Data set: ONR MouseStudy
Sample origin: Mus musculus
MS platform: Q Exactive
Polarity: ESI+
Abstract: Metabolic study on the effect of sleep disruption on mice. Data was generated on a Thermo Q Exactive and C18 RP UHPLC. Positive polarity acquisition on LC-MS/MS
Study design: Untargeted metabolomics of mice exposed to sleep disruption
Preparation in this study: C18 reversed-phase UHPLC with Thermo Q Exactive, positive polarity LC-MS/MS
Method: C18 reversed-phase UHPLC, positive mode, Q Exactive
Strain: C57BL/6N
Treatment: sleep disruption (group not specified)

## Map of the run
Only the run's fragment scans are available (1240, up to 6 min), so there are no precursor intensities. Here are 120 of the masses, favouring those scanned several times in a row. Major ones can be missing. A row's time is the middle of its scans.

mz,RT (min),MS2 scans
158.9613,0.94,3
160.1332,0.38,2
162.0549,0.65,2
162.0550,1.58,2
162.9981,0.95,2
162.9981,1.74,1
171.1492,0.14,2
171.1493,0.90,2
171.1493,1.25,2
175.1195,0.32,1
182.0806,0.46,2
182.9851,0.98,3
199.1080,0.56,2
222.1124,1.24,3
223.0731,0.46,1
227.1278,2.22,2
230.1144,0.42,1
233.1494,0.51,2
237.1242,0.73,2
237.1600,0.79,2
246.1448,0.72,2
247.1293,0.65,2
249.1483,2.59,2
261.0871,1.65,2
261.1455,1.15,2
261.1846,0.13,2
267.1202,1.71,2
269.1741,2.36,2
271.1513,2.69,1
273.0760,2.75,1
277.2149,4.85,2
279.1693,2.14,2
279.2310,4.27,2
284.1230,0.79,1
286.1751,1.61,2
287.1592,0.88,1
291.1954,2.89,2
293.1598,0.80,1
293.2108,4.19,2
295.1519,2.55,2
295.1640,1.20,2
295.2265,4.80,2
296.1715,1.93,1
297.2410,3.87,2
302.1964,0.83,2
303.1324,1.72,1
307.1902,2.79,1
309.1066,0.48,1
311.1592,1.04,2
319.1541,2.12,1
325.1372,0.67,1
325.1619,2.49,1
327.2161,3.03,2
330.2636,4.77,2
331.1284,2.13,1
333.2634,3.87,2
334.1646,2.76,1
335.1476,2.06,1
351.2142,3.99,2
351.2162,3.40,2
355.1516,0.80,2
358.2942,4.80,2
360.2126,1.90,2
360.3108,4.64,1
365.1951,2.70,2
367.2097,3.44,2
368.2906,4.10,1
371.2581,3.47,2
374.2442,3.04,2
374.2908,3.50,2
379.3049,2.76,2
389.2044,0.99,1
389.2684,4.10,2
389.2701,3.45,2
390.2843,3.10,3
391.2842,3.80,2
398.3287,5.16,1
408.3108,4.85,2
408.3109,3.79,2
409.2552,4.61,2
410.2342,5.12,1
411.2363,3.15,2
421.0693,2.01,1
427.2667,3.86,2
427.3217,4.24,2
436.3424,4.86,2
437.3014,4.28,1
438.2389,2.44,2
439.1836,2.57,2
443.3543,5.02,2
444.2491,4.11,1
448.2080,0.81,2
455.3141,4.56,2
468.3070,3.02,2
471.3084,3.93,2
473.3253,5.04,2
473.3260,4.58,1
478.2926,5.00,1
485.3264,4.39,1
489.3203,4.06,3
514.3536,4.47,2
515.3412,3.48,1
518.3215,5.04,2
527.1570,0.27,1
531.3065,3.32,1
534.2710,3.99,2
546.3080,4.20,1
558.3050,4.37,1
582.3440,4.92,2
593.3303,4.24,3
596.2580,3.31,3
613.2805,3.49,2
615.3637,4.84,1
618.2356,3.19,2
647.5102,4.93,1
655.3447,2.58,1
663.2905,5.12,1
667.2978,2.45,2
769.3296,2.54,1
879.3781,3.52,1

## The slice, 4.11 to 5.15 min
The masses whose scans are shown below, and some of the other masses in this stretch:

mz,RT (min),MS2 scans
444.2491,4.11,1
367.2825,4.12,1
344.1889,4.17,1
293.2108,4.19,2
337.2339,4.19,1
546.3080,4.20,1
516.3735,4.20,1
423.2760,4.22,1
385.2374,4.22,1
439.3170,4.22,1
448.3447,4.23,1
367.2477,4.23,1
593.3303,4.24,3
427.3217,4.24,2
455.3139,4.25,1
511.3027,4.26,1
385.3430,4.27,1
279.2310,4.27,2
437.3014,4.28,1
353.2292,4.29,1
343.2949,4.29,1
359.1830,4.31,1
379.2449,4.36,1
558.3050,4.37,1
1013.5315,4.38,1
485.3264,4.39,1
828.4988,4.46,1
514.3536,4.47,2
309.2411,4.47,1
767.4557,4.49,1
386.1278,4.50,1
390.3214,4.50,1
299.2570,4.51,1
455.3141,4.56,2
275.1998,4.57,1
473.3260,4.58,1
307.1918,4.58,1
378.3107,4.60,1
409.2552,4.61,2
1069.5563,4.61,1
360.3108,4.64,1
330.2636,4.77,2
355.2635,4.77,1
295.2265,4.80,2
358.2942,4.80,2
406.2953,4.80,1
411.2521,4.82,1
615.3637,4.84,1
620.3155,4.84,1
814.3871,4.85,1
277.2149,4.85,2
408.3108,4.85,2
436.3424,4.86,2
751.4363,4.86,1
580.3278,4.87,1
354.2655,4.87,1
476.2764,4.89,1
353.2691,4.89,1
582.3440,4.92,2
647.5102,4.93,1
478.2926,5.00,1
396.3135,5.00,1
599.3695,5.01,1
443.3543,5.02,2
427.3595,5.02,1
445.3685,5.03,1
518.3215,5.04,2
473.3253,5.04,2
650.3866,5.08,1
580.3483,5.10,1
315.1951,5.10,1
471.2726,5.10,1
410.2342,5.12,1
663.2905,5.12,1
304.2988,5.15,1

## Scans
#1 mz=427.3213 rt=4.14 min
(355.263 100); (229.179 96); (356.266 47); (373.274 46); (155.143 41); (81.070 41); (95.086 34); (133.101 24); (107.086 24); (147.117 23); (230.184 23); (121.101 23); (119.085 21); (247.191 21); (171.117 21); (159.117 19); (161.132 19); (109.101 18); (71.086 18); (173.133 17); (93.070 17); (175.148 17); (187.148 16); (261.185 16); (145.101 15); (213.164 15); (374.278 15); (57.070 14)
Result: Best ion formula, uncertain: C28H43O3+. Confidence 0.79.
Peak assignments:
57.070 C4H9+
71.086 C5H11+
81.070 C6H9+
93.070 C7H9+
95.086 C7H11+
107.086 C8H11+
109.101 C8H13+
119.085 C9H11+
121.101 C9H13+
133.101 C10H13+
145.101 C11H13+
147.117 C11H15+
155.143 C10H19O+
159.117 C12H15+
161.132 C12H17+
171.117 C13H15+
173.133 C13H17+
175.148 C13H19+
187.148 C14H19+
213.164 C16H21+
229.179 C13H25O3+ (loss of C15H18)
261.185 C17H25O2+ (loss of C11H18O)
355.263 C24H35O2+ (loss of C4H8O)
373.274 C24H37O3+ (loss of C4H6)

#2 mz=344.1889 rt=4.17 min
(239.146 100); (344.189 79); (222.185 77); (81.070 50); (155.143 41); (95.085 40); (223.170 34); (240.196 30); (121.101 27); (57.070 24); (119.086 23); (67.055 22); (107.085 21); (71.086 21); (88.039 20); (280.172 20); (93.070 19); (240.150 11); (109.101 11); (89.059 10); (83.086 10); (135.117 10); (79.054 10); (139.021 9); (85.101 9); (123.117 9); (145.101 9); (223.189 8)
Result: Ion C17H30NO4S+, likely [M+H]+ of C17H29NO4S; structure open. Confidence 0.75.
Peak assignments:
57.070 C4H9+
67.055 C5H7+
71.086 C5H11+
79.054 C6H7+
81.070 C6H9+
83.086 C6H11+
85.101 C6H13+
88.039 C3H6NO2+
93.070 C7H9+
95.085 C7H11+
107.085 C8H11+
109.101 C8H13+
119.086 C9H11+
121.101 C9H13+
123.117 C9H15+
135.117 C10H15+
139.021 C7H7OS+
145.101 C11H13+
155.143 C10H19O+ (loss of C7H11NO3S)
222.185 C14H24NO+ (loss of C3H6O3S)
223.170 C14H23O2+ (loss of C3H7NO2S)
239.146 C14H23OS+ (loss of C3H7NO3)
240.196 C14H26NO2+ (loss of C3H4O2S)
280.172 C16H26NOS+ (loss of CH2O2 + H2O)
344.189 C17H30NO4S+ (precursor)

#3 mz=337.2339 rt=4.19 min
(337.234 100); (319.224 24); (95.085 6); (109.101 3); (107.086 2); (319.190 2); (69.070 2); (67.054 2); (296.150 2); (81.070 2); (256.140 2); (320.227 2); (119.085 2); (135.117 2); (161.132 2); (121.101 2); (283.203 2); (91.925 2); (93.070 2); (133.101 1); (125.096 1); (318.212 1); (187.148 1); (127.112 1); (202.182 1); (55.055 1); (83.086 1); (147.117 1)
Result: Best ion formula, uncertain: C18H34NaO4+. Confidence 0.80.
Peak assignments:
55.055 C4H7+
67.054 C5H7+
69.070 C5H9+
81.070 C6H9+
83.086 C6H11+
93.070 C7H9+
95.085 C7H11+
107.086 C8H11+
109.101 C8H13+
119.085 C9H11+
121.101 C9H13+
125.096 C8H13O+
127.112 C8H15O+
133.101 C10H13+
135.117 C10H15+
147.117 C11H15+
161.132 C12H17+
319.224 C18H32NaO3+ (loss of H2O)
337.234 C18H34NaO4+ (precursor)

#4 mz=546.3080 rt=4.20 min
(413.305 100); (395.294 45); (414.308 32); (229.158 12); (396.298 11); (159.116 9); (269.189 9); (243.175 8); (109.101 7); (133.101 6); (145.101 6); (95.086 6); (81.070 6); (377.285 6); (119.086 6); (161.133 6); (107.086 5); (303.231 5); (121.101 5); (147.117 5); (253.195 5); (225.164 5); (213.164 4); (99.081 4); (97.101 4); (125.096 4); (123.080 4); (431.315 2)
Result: Best ion formula, uncertain: C27H48NO8S+.

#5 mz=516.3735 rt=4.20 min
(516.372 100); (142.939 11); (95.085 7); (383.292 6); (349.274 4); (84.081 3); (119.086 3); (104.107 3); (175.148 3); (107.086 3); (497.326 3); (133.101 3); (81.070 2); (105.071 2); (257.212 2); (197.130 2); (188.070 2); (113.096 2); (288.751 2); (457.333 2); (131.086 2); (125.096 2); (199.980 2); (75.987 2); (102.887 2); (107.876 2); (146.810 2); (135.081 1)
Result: Low-mass fragments fit 135.081 C9H11O+, 133.101 C10H13+, 131.086 C10H11+, 119.086 C9H11+, 107.086 C8H11+, 105.071 C8H9+, 104.107 C5H14NO+, 95.085 C7H11+, 84.081 C5H10N+, 81.070 C6H9+. Possible markers: 104.107 (choline), 84.081 (lysine or pipecolate immonium).

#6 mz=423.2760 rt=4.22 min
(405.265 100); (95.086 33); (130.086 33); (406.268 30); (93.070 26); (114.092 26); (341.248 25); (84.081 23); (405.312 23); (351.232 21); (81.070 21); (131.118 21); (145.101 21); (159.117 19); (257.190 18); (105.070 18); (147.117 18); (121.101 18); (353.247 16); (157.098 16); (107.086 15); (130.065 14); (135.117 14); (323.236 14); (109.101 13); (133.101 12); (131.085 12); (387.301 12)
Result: Precursor loses H2O to 405.265, HCl to 387.301. Low-mass fragments fit 159.117 C12H15+, 147.117 C11H15+, 145.101 C11H13+, 135.117 C10H15+, 133.101 C10H13+, 131.085 C10H11+, 130.065 C9H8N+, 121.101 C9H13+, 109.101 C8H13+, 107.086 C8H11+, 105.070 C8H9+, 95.086 C7H11+, 93.070 C7H9+, 84.081 C5H10N+, 81.070 C6H9+. Possible markers: 84.081 (lysine or pipecolate immonium). Tentative formulas, best first: C25H35N4O2+ 0.43.

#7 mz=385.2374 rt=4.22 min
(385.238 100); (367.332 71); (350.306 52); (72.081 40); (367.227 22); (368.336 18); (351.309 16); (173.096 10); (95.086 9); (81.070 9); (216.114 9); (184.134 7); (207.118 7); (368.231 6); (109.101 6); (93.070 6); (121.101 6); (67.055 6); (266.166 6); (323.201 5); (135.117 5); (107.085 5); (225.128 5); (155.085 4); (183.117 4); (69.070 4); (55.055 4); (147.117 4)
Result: Precursor loses H2O to 367.227. Low-mass fragments fit 155.085 C12H11+, 147.117 C11H15+, 135.117 C10H15+, 121.101 C9H13+, 109.101 C8H13+, 107.085 C8H11+, 95.086 C7H11+, 93.070 C7H9+, 81.070 C6H9+, 72.081 C4H10N+, 69.070 C5H9+, 67.055 C5H7+, 55.055 C4H7+.

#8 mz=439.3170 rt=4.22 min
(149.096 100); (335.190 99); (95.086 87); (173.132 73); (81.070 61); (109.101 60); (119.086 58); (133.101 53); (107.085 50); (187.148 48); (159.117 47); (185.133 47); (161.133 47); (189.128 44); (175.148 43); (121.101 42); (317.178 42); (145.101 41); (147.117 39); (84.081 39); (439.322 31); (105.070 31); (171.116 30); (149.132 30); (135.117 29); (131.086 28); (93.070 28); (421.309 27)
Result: Precursor loses H2O to 421.309. Low-mass fragments fit 161.133 C12H17+, 159.117 C12H15+, 149.132 C11H17+, 147.117 C11H15+, 145.101 C11H13+, 135.117 C10H15+, 133.101 C10H13+, 131.086 C10H11+, 121.101 C9H13+, 119.086 C9H11+, 109.101 C8H13+, 107.085 C8H11+, 105.070 C8H9+, 95.086 C7H11+, 93.070 C7H9+, 84.081 C5H10N+, 81.070 C6H9+. Possible markers: 84.081 (lysine or pipecolate immonium).

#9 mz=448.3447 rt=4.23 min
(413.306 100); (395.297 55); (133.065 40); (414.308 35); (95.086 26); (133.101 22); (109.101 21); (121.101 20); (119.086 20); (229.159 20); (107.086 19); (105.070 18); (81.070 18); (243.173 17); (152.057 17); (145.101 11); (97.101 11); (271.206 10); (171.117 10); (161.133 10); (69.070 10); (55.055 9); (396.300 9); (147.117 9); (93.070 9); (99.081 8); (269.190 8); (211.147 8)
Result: [M+NH4]+ of C27H42O4; a weak lead is CC(CCCC(C)C1CCC2C3C(O)CC4=CC(=O)CCC4(C)C3CCC12C)C(=O)O or something close to it. Confidence 0.57. Likely class: Steroids and steroid derivatives.
Peak assignments:
55.055 C4H7+
69.070 C5H9+
81.070 C6H9+
93.070 C7H9+
95.086 C7H11+
97.101 C7H13+
99.081 C6H11O+
105.070 C8H9+
107.086 C8H11+
109.101 C8H13+
119.086 C9H11+
121.101 C9H13+
133.065 C9H9O+
133.101 C10H13+
145.101 C11H13+
147.117 C11H15+
161.133 C12H17+
171.117 C13H15+
211.147 C16H19+
229.159 C16H21O+
243.173 C17H23O+
271.206 C19H27O+ (loss of C8H19NO3)
395.297 C27H39O2+ (loss of 2 H2O + NH3)
413.306 C27H41O3+ (loss of H2O + NH3)
Structure candidates for C27H42O4 [M+NH4]+, most likely first:
27% CC(CCCC(C)C1CCC2C3C(O)CC4=CC(=O)CCC4(C)C3CCC12C)C(=O)O
73% none of these

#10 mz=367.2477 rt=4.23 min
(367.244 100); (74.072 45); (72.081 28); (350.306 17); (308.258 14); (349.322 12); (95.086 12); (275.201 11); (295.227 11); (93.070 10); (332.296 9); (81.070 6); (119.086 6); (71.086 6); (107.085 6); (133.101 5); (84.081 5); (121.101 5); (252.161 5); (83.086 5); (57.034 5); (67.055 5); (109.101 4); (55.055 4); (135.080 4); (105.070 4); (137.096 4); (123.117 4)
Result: Low-mass fragments fit 133.101 C10H13+, 123.117 C9H15+, 121.101 C9H13+, 119.086 C9H11+, 109.101 C8H13+, 107.085 C8H11+, 105.070 C8H9+, 95.086 C7H11+, 93.070 C7H9+, 84.081 C5H10N+, 83.086 C6H11+, 81.070 C6H9+, 74.072 C2H8N3+, 72.081 C4H10N+, 71.086 C5H11+, 67.055 C5H7+, 57.034 C3H5O+, 55.055 C4H7+.

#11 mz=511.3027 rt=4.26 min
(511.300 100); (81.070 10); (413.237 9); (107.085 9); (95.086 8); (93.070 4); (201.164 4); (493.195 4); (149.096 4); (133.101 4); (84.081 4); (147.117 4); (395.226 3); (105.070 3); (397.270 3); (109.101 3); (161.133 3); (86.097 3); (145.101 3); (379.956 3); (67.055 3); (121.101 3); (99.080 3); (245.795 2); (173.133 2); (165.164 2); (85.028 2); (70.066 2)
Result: Low-mass fragments fit 173.133 C13H17+, 165.164 C12H21+, 161.133 C12H17+, 147.117 C11H15+, 145.101 C11H13+, 133.101 C10H13+, 121.101 C9H13+, 109.101 C8H13+, 107.085 C8H11+, 105.070 C8H9+, 95.086 C7H11+, 93.070 C7H9+, 86.097 C5H12N+, 85.028 C4H5O2+, 84.081 C5H10N+, 81.070 C6H9+, 70.066 C4H8N+, 67.055 C5H7+. Possible markers: 86.097 (leucine or isoleucine immonium), 84.081 (lysine or pipecolate immonium), 70.066 (proline immonium).

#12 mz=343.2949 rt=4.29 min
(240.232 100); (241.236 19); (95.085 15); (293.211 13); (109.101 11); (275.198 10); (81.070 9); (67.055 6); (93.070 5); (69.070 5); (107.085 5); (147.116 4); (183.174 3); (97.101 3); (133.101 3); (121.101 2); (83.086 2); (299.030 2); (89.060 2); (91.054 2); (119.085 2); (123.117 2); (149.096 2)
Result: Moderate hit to Lauramidopropyl betaine, CCCCCCCCCCCC(=O)NCCC[N+](C)(C)CC(=O)[O-]; C19H38N2O3 as [M+H]+. The formula is firmer than the structure. The spectrum does not place double bonds or branches. (Carboxylic acids and derivatives).
Peak assignments:
67.055 C5H7+
81.070 C6H9+
83.086 C6H11+
95.085 C7H11+
109.101 C8H13+
183.174 C12H23O+ (loss of C7H16N2O2)
240.232 C15H30NO+ (loss of C4H9NO2)

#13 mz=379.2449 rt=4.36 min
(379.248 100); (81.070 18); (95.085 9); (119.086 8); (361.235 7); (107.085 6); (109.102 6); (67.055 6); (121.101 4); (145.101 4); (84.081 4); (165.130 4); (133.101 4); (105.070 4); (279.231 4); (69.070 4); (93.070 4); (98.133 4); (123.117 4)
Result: Precursor loses H2O to 361.235. Low-mass fragments fit 145.101 C11H13+, 123.117 C9H15+, 121.101 C9H13+, 119.086 C9H11+, 109.102 C8H13+, 107.085 C8H11+, 105.070 C8H9+, 95.085 C7H11+, 93.070 C7H9+, 84.081 C5H10N+, 81.070 C6H9+, 69.070 C5H9+, 67.055 C5H7+. Possible markers: 84.081 (lysine or pipecolate immonium). Tentative formulas, best first: C17H35N2O7+ 0.28.

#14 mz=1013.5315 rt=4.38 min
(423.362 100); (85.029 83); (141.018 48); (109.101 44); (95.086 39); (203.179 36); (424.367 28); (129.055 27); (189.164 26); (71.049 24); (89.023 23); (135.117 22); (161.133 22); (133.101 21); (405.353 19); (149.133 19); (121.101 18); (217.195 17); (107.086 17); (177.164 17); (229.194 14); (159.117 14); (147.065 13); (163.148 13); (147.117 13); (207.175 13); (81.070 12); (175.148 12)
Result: The ion is C51H81O20+. Confidence 0.93.
Peak assignments:
71.049 C4H7O+
81.070 C6H9+
85.029 C4H5O2+
89.023 C3H5O3+
95.086 C7H11+
107.086 C8H11+
109.101 C8H13+
121.101 C9H13+
129.055 C6H9O3+
133.101 C10H13+
135.117 C10H15+
141.018 C6H5O4+
147.065 C6H11O4+
147.117 C11H15+
149.133 C11H17+
159.117 C12H15+
161.133 C12H17+
163.148 C12H19+
175.148 C13H19+
177.164 C13H21+
189.164 C14H21+
203.179 C15H23+
207.175 C14H23O+
217.195 C16H25+
229.194 C17H25+
405.353 C30H45+
423.362 C30H47O+
Structure candidates for C51H80O20 [M+H]+, most likely first:
19% CC1OC(OC2C(OC3C(OC4CCC5(C)C(CCC6(C)C5CC=C5C7CC(C)(C)CC(OC=CC(=O)O)C7(C)CCC56C)C4(C)CO)OC(C(=O)O)C(O)C3O)OC(CO)C(O)C2O)C(O)C(O)C1O
81% none of these

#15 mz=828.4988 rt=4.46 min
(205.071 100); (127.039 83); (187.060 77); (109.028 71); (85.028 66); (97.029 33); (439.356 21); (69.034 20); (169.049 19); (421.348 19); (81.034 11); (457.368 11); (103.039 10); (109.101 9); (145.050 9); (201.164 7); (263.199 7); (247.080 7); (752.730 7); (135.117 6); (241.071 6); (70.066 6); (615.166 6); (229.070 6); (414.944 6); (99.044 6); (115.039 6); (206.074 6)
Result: Low-mass fragments fit 135.117 C10H15+, 115.039 C5H7O3+, 109.101 C8H13+, 103.039 C4H7O3+, 85.028 C4H5O2+, 70.066 C4H8N+.

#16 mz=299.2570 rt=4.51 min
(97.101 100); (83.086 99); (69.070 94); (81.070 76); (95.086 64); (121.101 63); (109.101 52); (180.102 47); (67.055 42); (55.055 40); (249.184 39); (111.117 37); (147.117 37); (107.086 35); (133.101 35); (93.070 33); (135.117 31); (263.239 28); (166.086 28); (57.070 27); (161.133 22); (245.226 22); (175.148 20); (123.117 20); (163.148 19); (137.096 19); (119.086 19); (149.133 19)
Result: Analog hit: FA 18:2 | [M+H]+ | delta +18.0106 | +H2O. 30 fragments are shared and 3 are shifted. Ion formula C18H35O3+. Reads as water added: a hydrated form, or a less dehydrated ion of the same compound. Treat the relationship as a lead only.
Peak assignments:
57.070 C4H9+
67.055 C5H7+
69.070 C5H9+
81.070 C6H9+
83.086 C6H11+
93.070 C7H9+
95.086 C7H11+
97.101 C7H13+
107.086 C8H11+
109.101 C8H13+ (loss of C10H22O3)
111.117 C8H15+ (loss of C10H20O3)
119.086 C9H11+
121.101 C9H13+
123.117 C9H15+ (loss of C9H20O3)
133.101 C10H13+
135.117 C10H15+
137.096 C9H13O+
147.117 C11H15+
149.133 C11H17+
161.133 C12H17+
163.148 C12H19+
245.226 C18H29+ (loss of 3 H2O)
263.239 C18H31O+ (loss of 2 H2O)

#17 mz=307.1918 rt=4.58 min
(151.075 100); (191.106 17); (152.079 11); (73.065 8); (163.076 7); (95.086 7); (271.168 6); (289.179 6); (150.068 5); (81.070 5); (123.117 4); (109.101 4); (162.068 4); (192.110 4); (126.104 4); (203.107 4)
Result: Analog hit: 5'-Carboxy-alpha-chromanol | Cc1c(C)c2c(c(C)c1O)CCC(C)(CCCC(C)C(=O)O)O2 | [M+H]+ | delta -14.0157 | -CH2. (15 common, 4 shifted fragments) That gives C18H26O4 ([M+H]+). The scaffold is a hypothesis.
Peak assignments:
81.070 C6H9+
95.086 C7H11+
109.101 C8H13+ (loss of C10H14O4)
123.117 C9H15+ (loss of C9H12O4)
151.075 C9H11O2+ (loss of C9H16O2)
163.076 C10H11O2+ (loss of C8H16O2)
191.106 C12H15O2+ (loss of C6H12O2)
289.179 C18H25O3+ (loss of H2O)

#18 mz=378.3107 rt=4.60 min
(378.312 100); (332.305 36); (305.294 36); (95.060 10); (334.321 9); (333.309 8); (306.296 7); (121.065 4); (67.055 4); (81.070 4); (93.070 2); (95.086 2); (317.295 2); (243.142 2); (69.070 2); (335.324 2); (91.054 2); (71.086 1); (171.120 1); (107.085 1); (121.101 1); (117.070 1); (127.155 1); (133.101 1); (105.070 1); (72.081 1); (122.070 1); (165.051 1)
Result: Ion C22H40N3O2+, likely [M+H]+ of C22H39N3O2; structure open. Confidence 0.94. Likely class: Carboxylic acids and derivatives.
Peak assignments:
67.055 C5H7+
69.070 C5H9+
81.070 C6H9+
91.054 C7H7+
93.070 C7H9+
95.060 C5H7N2+
95.086 C7H11+
121.065 C8H9O+
305.294 C20H37N2+ (loss of C2H3NO2)
317.295 C21H37N2+ (loss of CH3NO2)
332.305 C21H38N3+ (loss of CH2O2)
334.321 C21H40N3+ (loss of CO2)
378.312 C22H40N3O2+ (precursor)
Structure candidates for C22H39N3O2 [M+H]+, most likely first:
19% CCCCCCCCCCCCCCCC1NC(C(=O)O)Cc2[nH]cnc21 (in silico)
81% none of these

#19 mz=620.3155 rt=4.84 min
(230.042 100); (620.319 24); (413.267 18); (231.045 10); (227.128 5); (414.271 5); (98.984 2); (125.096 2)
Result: Tentative formulas, best first: C29H51NO11P+ 0.10.

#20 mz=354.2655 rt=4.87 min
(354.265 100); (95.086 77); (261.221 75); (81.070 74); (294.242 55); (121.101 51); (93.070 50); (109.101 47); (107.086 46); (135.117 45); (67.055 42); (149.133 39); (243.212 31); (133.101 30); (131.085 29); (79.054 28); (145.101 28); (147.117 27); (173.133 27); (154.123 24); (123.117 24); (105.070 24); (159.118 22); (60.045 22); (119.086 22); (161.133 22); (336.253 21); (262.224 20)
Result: Best ion formula, uncertain: C20H36NO4+. Confidence 0.80.
Peak assignments:
60.045 C2H6NO+
67.055 C5H7+
79.054 C6H7+
81.070 C6H9+
93.070 C7H9+
95.086 C7H11+
105.070 C8H9+
107.086 C8H11+
109.101 C8H13+
119.086 C9H11+
121.101 C9H13+
123.117 C9H15+
131.085 C10H11+
133.101 C10H13+
135.117 C10H15+
145.101 C11H13+
147.117 C11H15+
149.133 C11H17+
154.123 C9H16NO+
159.118 C12H15+
161.133 C12H17+ (loss of C8H19NO4)
173.133 C13H17+
243.212 C18H27+
261.221 C18H29O+ (loss of C2H7NO3)
294.242 C18H32NO2+ (loss of C2H4O2)
336.253 C20H34NO3+ (loss of H2O)
354.265 C20H36NO4+ (precursor)

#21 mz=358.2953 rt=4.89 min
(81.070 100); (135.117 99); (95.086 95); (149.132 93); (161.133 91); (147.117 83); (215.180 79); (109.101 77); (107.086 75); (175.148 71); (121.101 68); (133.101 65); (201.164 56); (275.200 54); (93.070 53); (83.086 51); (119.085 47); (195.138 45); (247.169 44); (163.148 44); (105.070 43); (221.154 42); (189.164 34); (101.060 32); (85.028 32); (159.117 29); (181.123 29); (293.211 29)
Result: Ion C20H40NO4+, likely [M+NH4]+ of C20H36O4; structure open. This scan alone may not settle the call. Confidence 0.85.
Peak assignments:
81.070 C6H9+
83.086 C6H11+
85.028 C4H5O2+
93.070 C7H9+
95.086 C7H11+
101.060 C5H9O2+
105.070 C8H9+
107.086 C8H11+
109.101 C8H13+
119.085 C9H11+
121.101 C9H13+
133.101 C10H13+
135.117 C10H15+
147.117 C11H15+
149.132 C11H17+
159.117 C12H15+
161.133 C12H17+
163.148 C12H19+
175.148 C13H19+
181.123 C11H17O2+
189.164 C14H21+
195.138 C12H19O2+

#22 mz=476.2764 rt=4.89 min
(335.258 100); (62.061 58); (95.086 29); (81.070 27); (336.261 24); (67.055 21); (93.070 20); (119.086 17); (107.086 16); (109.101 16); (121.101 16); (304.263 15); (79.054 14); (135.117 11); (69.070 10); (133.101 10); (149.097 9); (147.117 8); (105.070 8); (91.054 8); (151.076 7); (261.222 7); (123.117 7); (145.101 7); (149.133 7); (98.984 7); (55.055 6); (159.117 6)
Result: [M+H]+ of LPE 18:3, C23H42NO7P (rule-based lipid annotation).
Peak assignments:
55.055 C4H7+
62.061 C2H8NO+
67.055 C5H7+
69.070 C5H9+
79.054 C6H7+
81.070 C6H9+
91.054 C7H7+
93.070 C7H9+
95.086 C7H11+
98.984 H4O4P+
105.070 C8H9+
107.086 C8H11+
109.101 C8H13+
119.086 C9H11+
121.101 C9H13+
123.117 C9H15+
133.101 C10H13+
135.117 C10H15+
145.101 C11H13+
147.117 C11H15+
149.097 C10H13O+
149.133 C11H17+
151.076 C9H11O2+
159.117 C12H15+
261.222 C18H29O+
304.263 C20H34NO+ (loss of C3H9O6P)
335.258 C21H35O3+ (loss of C2H8NO4P)

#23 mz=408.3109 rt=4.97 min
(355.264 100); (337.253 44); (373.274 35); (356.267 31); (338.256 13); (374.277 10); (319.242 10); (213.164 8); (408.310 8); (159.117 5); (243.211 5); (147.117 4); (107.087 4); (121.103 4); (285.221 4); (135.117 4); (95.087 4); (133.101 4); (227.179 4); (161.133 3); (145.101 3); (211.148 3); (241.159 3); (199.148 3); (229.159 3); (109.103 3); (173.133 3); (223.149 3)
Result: [M+NH4]+ of C24H38O4; a weak lead is 7alpha-hydroxy-3-oxo-5beta-cholan-24-oate, CC(CCC(=O)O)C1CCC2C3C(O)CC4CC(=O)CCC4(C)C3CCC12C or something close to it. Confidence 0.68. Likely class: Steroids and steroid derivatives.
Peak assignments:
135.117 C10H15+
147.117 C11H15+
159.117 C12H15+
213.164 C16H21+
243.211 C18H27+ (loss of C6H15NO4)
319.242 C24H31+
337.253 C24H33O+
355.264 C24H35O2+ (loss of 2 H2O + NH3)
373.274 C24H37O3+ (loss of H2O + NH3)
408.310 C24H42NO4+ (precursor)

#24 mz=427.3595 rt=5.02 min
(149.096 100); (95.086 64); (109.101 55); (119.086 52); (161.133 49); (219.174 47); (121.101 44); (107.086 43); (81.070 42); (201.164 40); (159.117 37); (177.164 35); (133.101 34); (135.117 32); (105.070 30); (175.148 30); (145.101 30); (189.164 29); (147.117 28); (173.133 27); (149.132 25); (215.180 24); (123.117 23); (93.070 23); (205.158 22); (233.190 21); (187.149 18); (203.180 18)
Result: The ion is C29H47O2+. Confidence 0.99. Likely class: Prenol lipids.
Peak assignments:
81.070 C6H9+
93.070 C7H9+
95.086 C7H11+
105.070 C8H9+
107.086 C8H11+
109.101 C8H13+
119.086 C9H11+
121.101 C9H13+
123.117 C9H15+
133.101 C10H13+
135.117 C10H15+
145.101 C11H13+
147.117 C11H15+
149.096 C10H13O+
149.132 C11H17+
159.117 C12H15+
161.133 C12H17+
173.133 C13H17+
175.148 C13H19+
177.164 C13H21+
187.149 C14H19+
189.164 C14H21+
201.164 C15H21+
203.180 C15H23+
205.158 C14H21O+
215.180 C16H23+
219.174 C15H23O+
233.190 C16H25O+ (loss of C13H22O)

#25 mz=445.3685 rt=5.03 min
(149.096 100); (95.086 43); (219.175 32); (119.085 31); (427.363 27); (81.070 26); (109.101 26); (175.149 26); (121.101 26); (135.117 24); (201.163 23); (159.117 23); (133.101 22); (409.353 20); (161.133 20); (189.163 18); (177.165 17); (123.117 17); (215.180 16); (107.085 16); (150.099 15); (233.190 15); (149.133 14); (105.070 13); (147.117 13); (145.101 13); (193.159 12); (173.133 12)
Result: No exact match. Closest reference: Allobetulin, CC1(C)CCC23CCC4(C)C(CCC5C6(C)CCC(O)C(C)(C)C6CCC54C)C2C1OC3 ([M+H]+ 443.3884), shifted by +1.9793 (+O -CH2). (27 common, 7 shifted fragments) That gives C29H48O3 ([M+H]+). The link is tentative.
Peak assignments:
81.070 C6H9+
95.086 C7H11+
105.070 C8H9+
107.085 C8H11+
109.101 C8H13+
119.085 C9H11+
121.101 C9H13+
123.117 C9H15+
133.101 C10H13+
135.117 C10H15+
145.101 C11H13+
147.117 C11H15+
149.096 C10H13O+
149.133 C11H17+
159.117 C12H15+
161.133 C12H17+
173.133 C13H17+
175.149 C13H19+
177.165 C13H21+
189.163 C14H21+
193.159 C13H21O+
201.163 C15H21+
215.180 C16H23+
219.175 C15H23O+
233.190 C16H25O+

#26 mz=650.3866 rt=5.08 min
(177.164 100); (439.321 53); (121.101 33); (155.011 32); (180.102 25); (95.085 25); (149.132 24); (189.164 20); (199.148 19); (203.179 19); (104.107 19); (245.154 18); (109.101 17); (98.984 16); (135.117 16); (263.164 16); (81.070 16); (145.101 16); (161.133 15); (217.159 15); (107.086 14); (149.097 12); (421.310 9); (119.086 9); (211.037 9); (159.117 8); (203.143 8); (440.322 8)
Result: The ion is C35H56NO10+. Confidence 0.91.
Peak assignments:
81.070 C6H9+
95.085 C7H11+
107.086 C8H11+
109.101 C8H13+
119.086 C9H11+
121.101 C9H13+
135.117 C10H15+
145.101 C11H13+
149.097 C10H13O+
149.132 C11H17+
159.117 C12H15+
161.133 C12H17+
177.164 C13H21+
180.102 C10H14NO2+
189.164 C14H21+
199.148 C15H19+
203.143 C14H19O+
203.179 C15H23+
217.159 C15H21O+
245.154 C16H21O2+
263.164 C16H23O3+
421.310 C29H41O2+
439.321 C29H43O3+

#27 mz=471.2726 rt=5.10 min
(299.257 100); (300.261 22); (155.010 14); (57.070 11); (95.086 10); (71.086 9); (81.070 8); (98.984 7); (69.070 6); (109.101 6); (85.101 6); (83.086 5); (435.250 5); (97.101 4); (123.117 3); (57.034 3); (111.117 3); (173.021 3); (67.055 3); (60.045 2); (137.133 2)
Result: [M+H]+ of LPG 15:0, C21H43O9P. Confidence 0.93.
Peak assignments:
57.070 C4H9+
69.070 C5H9+
71.086 C5H11+
81.070 C6H9+
83.086 C6H11+
85.101 C6H13+
95.086 C7H11+
98.984 H4O4P+
109.101 C8H13+
155.010 C3H8O5P+
299.257 C18H35O3+ (loss of C3H9O6P)
435.250 C21H40O7P+ (loss of 2 H2O)

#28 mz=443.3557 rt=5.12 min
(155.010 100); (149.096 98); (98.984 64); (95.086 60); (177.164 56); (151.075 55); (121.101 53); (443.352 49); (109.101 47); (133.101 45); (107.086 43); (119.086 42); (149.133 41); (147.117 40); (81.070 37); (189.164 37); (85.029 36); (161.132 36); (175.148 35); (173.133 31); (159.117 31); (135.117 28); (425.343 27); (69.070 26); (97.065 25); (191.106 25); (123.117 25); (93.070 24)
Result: Best ion formula, uncertain: C25H48NO5+. The selected precursor is its M+1 isotope peak. Confidence 0.83.

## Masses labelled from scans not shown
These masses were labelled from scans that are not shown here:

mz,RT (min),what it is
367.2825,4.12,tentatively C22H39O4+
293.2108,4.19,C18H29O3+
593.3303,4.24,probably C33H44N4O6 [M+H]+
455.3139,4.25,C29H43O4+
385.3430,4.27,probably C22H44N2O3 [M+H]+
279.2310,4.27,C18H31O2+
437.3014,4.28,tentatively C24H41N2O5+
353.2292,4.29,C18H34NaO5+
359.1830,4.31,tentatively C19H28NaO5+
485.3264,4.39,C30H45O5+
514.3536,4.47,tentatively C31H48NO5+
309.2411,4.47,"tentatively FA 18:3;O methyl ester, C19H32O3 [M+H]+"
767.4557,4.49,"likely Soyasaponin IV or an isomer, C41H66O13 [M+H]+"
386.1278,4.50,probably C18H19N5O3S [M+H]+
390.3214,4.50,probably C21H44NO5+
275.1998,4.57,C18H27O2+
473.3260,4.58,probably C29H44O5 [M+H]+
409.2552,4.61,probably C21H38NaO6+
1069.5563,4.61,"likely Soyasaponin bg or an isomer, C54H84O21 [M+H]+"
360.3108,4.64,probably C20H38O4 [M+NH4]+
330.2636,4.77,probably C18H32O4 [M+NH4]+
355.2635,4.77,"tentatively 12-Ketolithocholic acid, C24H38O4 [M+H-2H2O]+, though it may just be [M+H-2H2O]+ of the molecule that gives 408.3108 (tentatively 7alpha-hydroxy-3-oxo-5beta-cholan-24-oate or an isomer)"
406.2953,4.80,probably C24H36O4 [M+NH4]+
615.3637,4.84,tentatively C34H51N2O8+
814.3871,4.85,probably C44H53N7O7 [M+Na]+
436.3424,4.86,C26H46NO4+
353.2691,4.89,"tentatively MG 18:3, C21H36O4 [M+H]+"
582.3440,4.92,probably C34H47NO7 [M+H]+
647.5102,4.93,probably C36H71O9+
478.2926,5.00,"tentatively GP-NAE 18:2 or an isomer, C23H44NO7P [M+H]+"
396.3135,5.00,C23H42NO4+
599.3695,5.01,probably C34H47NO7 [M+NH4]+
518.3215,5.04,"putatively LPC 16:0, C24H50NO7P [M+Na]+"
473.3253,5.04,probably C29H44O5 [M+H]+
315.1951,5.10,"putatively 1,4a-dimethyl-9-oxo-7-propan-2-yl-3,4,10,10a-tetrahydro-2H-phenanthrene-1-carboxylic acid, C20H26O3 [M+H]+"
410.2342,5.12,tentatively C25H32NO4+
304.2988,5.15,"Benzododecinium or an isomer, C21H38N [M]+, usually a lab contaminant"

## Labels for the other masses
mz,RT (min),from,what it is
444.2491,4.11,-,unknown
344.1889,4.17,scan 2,probably C17H29NO4S [M+H]+
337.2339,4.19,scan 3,tentatively C18H34NaO4+
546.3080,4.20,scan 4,tentatively C27H48NO8S+
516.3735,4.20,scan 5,unknown
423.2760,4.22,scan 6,unknown
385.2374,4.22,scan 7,unknown
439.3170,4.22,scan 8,unknown
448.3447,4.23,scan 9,"tentatively CC(CCCC(C)C1CCC2C3C(O)CC4=CC(=O)CCC4(C)C3CCC12C)C(=O)O or an isomer, C27H42O4 [M+NH4]+"
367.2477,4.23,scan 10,unknown
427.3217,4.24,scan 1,tentatively C28H43O3+
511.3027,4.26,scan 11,unknown
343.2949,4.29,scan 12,"tentatively Lauramidopropyl betaine or an isomer, C19H38N2O3 [M+H]+, usually a lab contaminant"
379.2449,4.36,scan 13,unknown
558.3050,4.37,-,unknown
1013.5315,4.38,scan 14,C51H81O20+
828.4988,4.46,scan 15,unknown
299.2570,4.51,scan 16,C18H35O3+
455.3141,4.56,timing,probably [M+H-H2O]+ of the molecule that gives 473.3260 (C29H44O5)
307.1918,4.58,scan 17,probably C18H26O4 [M+H]+
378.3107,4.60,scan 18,probably C22H39N3O2 [M+H]+
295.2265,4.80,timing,probably [M+H-H2O]+ of the molecule that gives 330.2636 (C18H32O4)
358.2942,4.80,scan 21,probably C20H36O4 [M+NH4]+
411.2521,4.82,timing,probably [M+Na]+ of the molecule that gives 406.2953 (C24H36O4)
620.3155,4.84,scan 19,unknown
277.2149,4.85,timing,probably [M+H-2H2O]+ of the molecule that gives 330.2636 (C18H32O4)
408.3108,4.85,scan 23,"tentatively 7alpha-hydroxy-3-oxo-5beta-cholan-24-oate or an isomer, C24H38O4 [M+NH4]+"
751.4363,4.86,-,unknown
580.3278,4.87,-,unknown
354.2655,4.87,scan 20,tentatively C20H36NO4+
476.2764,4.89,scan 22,"LPE 18:3, C23H42NO7P [M+H]+"
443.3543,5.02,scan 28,perhaps an isotope peak of C25H48NO5+
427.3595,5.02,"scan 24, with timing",probably [M+H-H2O]+ of the molecule that gives 445.3685 (C29H48O3)
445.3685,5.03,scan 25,probably C29H48O3 [M+H]+
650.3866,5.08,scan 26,C35H56NO10+
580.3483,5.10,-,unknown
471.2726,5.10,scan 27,"LPG 15:0, C21H43O9P [M+H]+"
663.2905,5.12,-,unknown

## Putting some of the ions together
- At 4.58 min, 2 masses probably come from one molecule, C29H44O5: 473.3260 [M+H]+ and 455.3141 [M+H-H2O]+.
- At 4.77 min, 3 masses probably come from one molecule, C18H32O4: 330.2636 [M+NH4]+, 295.2265 [M+H-H2O]+ and 277.2149 [M+H-2H2O]+.
- At 4.80 min, 2 masses probably come from one molecule, C24H36O4: 406.2953 [M+NH4]+ and 411.2521 [M+Na]+.
- At 5.03 min, 2 masses probably come from one molecule, C29H48O3: 445.3685 [M+H]+ and 427.3595 [M+H-H2O]+.